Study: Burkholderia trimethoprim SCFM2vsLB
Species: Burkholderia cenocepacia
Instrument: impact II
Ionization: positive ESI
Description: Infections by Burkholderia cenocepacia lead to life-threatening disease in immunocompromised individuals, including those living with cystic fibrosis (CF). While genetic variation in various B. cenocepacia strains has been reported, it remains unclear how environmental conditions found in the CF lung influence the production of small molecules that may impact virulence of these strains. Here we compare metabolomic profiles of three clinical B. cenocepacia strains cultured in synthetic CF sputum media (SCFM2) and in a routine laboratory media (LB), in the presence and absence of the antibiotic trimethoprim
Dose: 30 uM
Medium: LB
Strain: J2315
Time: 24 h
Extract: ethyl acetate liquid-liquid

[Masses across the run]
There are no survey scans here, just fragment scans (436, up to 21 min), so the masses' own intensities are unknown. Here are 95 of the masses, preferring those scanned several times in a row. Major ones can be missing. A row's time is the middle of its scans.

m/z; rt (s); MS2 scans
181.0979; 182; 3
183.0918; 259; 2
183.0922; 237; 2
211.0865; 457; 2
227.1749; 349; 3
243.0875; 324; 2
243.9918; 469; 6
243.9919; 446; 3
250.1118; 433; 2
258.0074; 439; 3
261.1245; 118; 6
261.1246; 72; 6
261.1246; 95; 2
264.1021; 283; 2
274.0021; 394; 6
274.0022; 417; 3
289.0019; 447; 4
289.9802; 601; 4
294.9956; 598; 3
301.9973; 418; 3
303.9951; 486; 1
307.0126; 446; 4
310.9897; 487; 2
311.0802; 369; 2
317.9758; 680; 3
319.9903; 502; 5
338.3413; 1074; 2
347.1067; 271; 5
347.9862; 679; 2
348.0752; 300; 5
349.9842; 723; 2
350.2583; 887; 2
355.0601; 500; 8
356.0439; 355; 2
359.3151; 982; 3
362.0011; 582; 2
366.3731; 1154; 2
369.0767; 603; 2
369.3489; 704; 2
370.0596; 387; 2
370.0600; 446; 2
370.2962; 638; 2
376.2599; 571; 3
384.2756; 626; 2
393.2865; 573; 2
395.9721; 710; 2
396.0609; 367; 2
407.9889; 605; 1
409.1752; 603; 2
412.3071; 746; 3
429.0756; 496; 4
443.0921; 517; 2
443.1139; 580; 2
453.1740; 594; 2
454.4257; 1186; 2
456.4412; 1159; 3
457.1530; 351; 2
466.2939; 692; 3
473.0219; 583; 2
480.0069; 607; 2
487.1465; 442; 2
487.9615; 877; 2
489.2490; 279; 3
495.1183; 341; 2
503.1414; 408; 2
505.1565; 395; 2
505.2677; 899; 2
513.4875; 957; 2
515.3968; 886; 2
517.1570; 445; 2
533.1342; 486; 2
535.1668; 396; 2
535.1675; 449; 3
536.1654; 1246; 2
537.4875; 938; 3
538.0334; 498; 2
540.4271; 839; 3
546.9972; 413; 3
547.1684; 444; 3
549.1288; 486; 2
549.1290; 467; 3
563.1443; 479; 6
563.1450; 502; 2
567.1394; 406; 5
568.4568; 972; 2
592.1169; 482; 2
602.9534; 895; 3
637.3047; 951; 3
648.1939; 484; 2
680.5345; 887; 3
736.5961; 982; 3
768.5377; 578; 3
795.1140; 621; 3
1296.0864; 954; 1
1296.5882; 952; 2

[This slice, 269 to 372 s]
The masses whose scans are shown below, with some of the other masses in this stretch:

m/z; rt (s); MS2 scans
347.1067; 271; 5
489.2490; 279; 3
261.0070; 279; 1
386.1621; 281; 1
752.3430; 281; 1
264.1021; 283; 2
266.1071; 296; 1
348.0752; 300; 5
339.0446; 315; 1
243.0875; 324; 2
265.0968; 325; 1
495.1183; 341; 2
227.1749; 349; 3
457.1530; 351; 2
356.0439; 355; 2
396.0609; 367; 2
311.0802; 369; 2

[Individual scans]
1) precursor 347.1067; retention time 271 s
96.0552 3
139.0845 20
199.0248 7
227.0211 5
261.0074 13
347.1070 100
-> Ranked ion formulas (unconfirmed): C11H20N2NaO9+, score 0.24.

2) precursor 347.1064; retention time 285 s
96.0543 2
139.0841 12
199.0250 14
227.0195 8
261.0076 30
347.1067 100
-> Ranked ion formulas (unconfirmed): C11H20N2NaO9+, score 0.24.

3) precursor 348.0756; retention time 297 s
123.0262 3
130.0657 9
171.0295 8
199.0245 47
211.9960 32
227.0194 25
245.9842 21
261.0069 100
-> Best ion formula, uncertain: C14H22NO3S3+. A better scan would help confirm this.
Assigned peaks:
130.0657: C9H8N+
171.0295: C8H11S2+
199.0245: C9H11OS2+
227.0194: C10H11O2S2+
261.0069: C10H13O2S3+

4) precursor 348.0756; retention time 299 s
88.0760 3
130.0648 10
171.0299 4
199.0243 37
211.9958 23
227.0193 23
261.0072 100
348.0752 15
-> Likely formula C14H21NO3S3 ([M+H]+, ion C14H22NO3S3+). A better scan would help confirm this.
Assigned peaks:
130.0648: C9H8N+
171.0299: C8H11S2+
199.0243: C9H11OS2+
227.0193: C10H11O2S2+
261.0072: C10H13O2S3+
348.0752: C14H22NO3S3+ (precursor)
Candidates for C14H21NO3S3 [M+H]+, with the chance of each:
13% CSc1c(O)c(SC)c(SC)c(O)c1CN1CCOCC1 (in silico)
87% not listed

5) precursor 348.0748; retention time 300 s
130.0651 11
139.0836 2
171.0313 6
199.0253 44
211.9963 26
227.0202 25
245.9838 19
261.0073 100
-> Likely formula C14H21NO3S3 ([M+H]+, ion C14H22NO3S3+). A better scan would help confirm this.
Assigned peaks:
130.0651: C9H8N+
171.0313: C8H11S2+
199.0253: C9H11OS2+
227.0202: C10H11O2S2+
261.0073: C10H13O2S3+
Candidates for C14H21NO3S3 [M+H]+, with the chance of each:
11% CSc1c(O)c(SC)c(SC)c(O)c1CN1CCOCC1 (in silico)
89% not listed

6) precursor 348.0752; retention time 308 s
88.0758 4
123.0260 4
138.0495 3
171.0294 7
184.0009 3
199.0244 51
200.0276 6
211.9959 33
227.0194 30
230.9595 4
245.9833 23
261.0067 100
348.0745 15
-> Best ion formula, uncertain: C14H22NO3S3+.
Assigned peaks:
171.0294: C8H11S2+
199.0244: C9H11OS2+
227.0194: C10H11O2S2+
261.0067: C10H13O2S3+
348.0745: C14H22NO3S3+ (precursor)

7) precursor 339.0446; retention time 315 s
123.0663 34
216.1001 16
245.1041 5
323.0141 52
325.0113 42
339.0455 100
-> [M+H]+ of C13H15BrN4O2: Brodimoprim, COc1cc(Cc2cnc(N)nc2N)cc(OC)c1Br, or an isomer much like it. Likely class: Phenol ethers.
Assigned peaks:
123.0663: C5H7N4+
245.1041: C12H13N4O2+
323.0141: C12H12BrN4O2+
339.0455: C13H16BrN4O2+ (precursor)
Candidates for C13H15BrN4O2 [M+H]+, with the chance of each:
44% Brodimoprim, COc1cc(Cc2cnc(N)nc2N)cc(OC)c1Br
21% COc1cc(Cc2cnc(N)nc2N)cc(Br)c1OC
5% COc1cc(Br)c(Cc2cnc(N)nc2N)cc1OC
30% not listed

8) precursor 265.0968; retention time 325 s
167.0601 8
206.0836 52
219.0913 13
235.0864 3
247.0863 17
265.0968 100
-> Likely Perlolyrine, OCc1ccc(-c2nccc3c2[nH]c2ccccc23)o1 (C16H12N2O2, [M+H]+).
Assigned peaks:
167.0601: C11H7N2+ (piece *c1nccc2c1[nH]c1ccccc12)
219.0913: C15H11N2+
235.0864: C15H11N2O+
247.0863: C16H11N2O+
265.0968: C16H13N2O2+ (precursor)
Candidates for C16H12N2O2 [M+H]+, with the chance of each:
72% Perlolyrine, OCc1ccc(-c2nccc3c2[nH]c2ccccc23)o1
28% not listed

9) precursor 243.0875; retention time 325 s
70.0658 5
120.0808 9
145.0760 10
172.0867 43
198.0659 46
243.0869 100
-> [M+H]+ of C12H10N4O2; best candidate, uncertain: lumichrome, Cc1cc2nc3[nH]c(=O)[nH]c(=O)c3nc2cc1C. Likely class: Pteridines and derivatives.
Assigned peaks:
145.0760: C9H9N2+
172.0867: C10H10N3+
198.0659: C11H8N3O+
243.0869: C12H11N4O2+ (precursor)
Candidates for C12H10N4O2 [M+H]+, with the chance of each:
58% lumichrome, Cc1cc2nc3[nH]c(=O)[nH]c(=O)c3nc2cc1C
5% 8,9-dimethyl-1H-pyrimido[5,4-c]cinnoline-2,4-dione, Cc1cc2nnc3c(=O)[nH]c(=O)[nH]c3c2cc1C
3% 6,9-dimethyl-1H-benzo[g]pteridine-2,4-dione, Cc1ccc(C)c2nc3c(=O)[nH]c(=O)[nH]c3nc12
3% Cc1cc2nc3[nH]c(=O)c(=O)[nH]c3nc2cc1C
31% not listed

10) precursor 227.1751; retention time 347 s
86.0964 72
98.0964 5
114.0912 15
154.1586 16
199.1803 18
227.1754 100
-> Tentatively Cyclo(L-leucyl-leucyl), CC(C)CC1NC(=O)C(CC(C)C)NC1=O or a related isomer (C12H22N2O2, [M+H]+). Likely class: Carboxylic acids and derivatives.
Assigned peaks:
86.0964: C5H12N+
98.0964: C6H12N+
114.0912: C6H12NO+
154.1586: C10H20N+
199.1803: C11H23N2O+
227.1754: C12H23N2O2+ (precursor)

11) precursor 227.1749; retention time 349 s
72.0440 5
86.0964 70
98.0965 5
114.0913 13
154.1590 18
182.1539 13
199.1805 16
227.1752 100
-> Composition C12H23N2O2+; not identified further. Likely class: Carboxylic acids and derivatives.
Assigned peaks:
72.0440: C3H6NO+
86.0964: C5H12N+
98.0965: C6H12N+
114.0913: C6H12NO+
154.1590: C10H20N+
182.1539: C11H20NO+
199.1805: C11H23N2O+
227.1752: C12H23N2O2+ (precursor)

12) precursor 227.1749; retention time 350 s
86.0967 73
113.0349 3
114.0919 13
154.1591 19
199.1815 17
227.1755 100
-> Likely formula C12H22N2O2 ([M+H]+, ion C12H23N2O2+).
Assigned peaks:
86.0967: C5H12N+
113.0349: C4H5N2O2+
114.0919: C6H12NO+
154.1591: C10H20N+
199.1815: C11H23N2O+
227.1755: C12H23N2O2+ (precursor)
Candidates, with the chance of each:
40% Cyclo(L-leucyl-leucyl), CC(C)CC1NC(=O)C(CC(C)C)NC1=O as [M+H]+
13% Cyclo-(Leu-Ile), CCC(C)C1N=C(O)C(CC(C)C)N=C1O as [M+H]+
9% Leucylleucine, CC(C)CC(N)C(=O)NC(CC(C)C)C(=O)O as [M+H-H2O]+
7% 3-tert-butyl-6-(2-methylpropyl)piperazine-2,5-dione, CC(C)CC1NC(=O)C(C(C)(C)C)NC1=O as [M+H]+
5% cyclo(L-isoleucyl-isoleucyl), CCC(C)C1NC(=O)C(C(C)CC)NC1=O as [M+H]+
26% not listed

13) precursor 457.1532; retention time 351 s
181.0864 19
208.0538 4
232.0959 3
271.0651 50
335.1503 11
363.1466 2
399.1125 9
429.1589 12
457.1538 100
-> Likely formula C22H24N4O5S ([M+H]+, ion C22H25N4O5S+).
Assigned peaks:
181.0864: C10H13O3+
335.1503: C19H19N4O2+
399.1125: C19H19N4O4S+
429.1589: C21H25N4O4S+
457.1538: C22H25N4O5S+ (precursor)

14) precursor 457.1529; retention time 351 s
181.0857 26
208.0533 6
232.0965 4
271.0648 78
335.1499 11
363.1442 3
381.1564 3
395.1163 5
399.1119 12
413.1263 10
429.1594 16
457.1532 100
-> Likely formula C22H24N4O5S ([M+H]+, ion C22H25N4O5S+).
Assigned peaks:
181.0857: C10H13O3+
232.0965: C13H14NO3+
335.1499: C19H19N4O2+
395.1163: C20H19N4O3S+
399.1119: C19H19N4O4S+
413.1263: C20H21N4O4S+
429.1594: C21H25N4O4S+
457.1532: C22H25N4O5S+ (precursor)

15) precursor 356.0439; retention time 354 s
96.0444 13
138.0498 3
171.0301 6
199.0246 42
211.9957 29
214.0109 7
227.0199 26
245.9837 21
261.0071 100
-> Ranked ion formulas (unconfirmed): C14H14NO8S+, score 0.66. If right, neutral C14H13NO8S, [M+H]+. If C14H14NO8S+: fragments: 261.0071 C9H9O7S+, 227.0199 C9H7O7+, 199.0246 C8H7O6+, 171.0301 C7H7O5+, 96.0444 C5H6NO+.

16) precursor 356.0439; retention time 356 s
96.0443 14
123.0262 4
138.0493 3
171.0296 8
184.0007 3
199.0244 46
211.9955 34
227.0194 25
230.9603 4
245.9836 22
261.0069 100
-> Ranked ion formulas (unconfirmed): C14H14NO8S+, score 0.64. If right, neutral C14H13NO8S, [M+H]+. If C14H14NO8S+: assigned ions: 199.0244 C8H7O6+, 171.0296 C7H7O5+, 123.0262 C7H7S+, 96.0443 C5H6NO+.

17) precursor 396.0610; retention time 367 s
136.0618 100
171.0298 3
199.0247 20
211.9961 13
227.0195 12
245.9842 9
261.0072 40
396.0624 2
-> Unknown.

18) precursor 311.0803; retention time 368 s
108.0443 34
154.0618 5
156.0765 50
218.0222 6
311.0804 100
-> Likely Sulfadimethoxine, COc1cc(NS(=O)(=O)c2ccc(N)cc2)nc(OC)n1 (C12H14N4O4S, [M+H]+).
Assigned peaks:
108.0443: C6H6NO+
154.0618: C6H8N3O2+ (piece *Nc1cc(OC)nc(OC)n1)
156.0765: C6H10N3O2+ (piece *Nc1cc(OC)nc(OC)n1)
311.0804: C12H15N4O4S+ (precursor)
Candidates for C12H14N4O4S [M+H]+, with the chance of each:
81% Sulfadimethoxine, COc1cc(NS(=O)(=O)c2ccc(N)cc2)nc(OC)n1
10% Sulfadoxine, COc1ncnc(NS(=O)(=O)c2ccc(N)cc2)c1OC
6% sulphamoprine, COc1cc(OC)nc(NS(=O)(=O)c2ccc(N)cc2)n1
3% not listed

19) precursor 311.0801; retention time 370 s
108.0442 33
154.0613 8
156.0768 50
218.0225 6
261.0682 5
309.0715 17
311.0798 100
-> Likely Sulfadimethoxine, COc1cc(NS(=O)(=O)c2ccc(N)cc2)nc(OC)n1 (C12H14N4O4S, [M+H]+). Likely class: Benzene and substituted derivatives.
Assigned peaks:
108.0442: C6H6NO+
154.0613: C6H8N3O2+ (piece *Nc1cc(OC)nc(OC)n1)
156.0768: C6H10N3O2+ (piece *Nc1cc(OC)nc(OC)n1)
261.0682: C8H13N4O4S+
311.0798: C12H15N4O4S+ (precursor)
Candidates for C12H14N4O4S [M+H]+, with the chance of each:
78% Sulfadimethoxine, COc1cc(NS(=O)(=O)c2ccc(N)cc2)nc(OC)n1
10% Sulfadoxine, COc1ncnc(NS(=O)(=O)c2ccc(N)cc2)c1OC
6% sulphamoprine, COc1cc(OC)nc(NS(=O)(=O)c2ccc(N)cc2)n1
6% not listed

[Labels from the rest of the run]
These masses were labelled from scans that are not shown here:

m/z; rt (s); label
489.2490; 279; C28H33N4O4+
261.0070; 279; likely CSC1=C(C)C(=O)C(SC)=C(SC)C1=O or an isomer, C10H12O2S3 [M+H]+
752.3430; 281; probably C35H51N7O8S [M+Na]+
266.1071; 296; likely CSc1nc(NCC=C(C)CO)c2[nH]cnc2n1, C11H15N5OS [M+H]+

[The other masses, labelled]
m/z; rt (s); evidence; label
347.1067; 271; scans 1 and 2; unknown
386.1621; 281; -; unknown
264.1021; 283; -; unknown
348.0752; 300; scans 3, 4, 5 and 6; probably C14H21NO3S3 [M+H]+
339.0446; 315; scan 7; Brodimoprim or an isomer, C13H15BrN4O2 [M+H]+
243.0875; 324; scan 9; tentatively lumichrome, C12H10N4O2 [M+H]+
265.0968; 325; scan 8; likely Perlolyrine, C16H12N2O2 [M+H]+
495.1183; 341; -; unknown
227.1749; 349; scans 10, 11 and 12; tentatively Cyclo(L-leucyl-leucyl) or an isomer, C12H22N2O2 [M+H]+
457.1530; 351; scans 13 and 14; probably C22H24N4O5S [M+H]+
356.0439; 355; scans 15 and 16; unknown
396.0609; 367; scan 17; unknown
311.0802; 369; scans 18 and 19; likely Sulfadimethoxine, C12H14N4O4S [M+H]+, often an added standard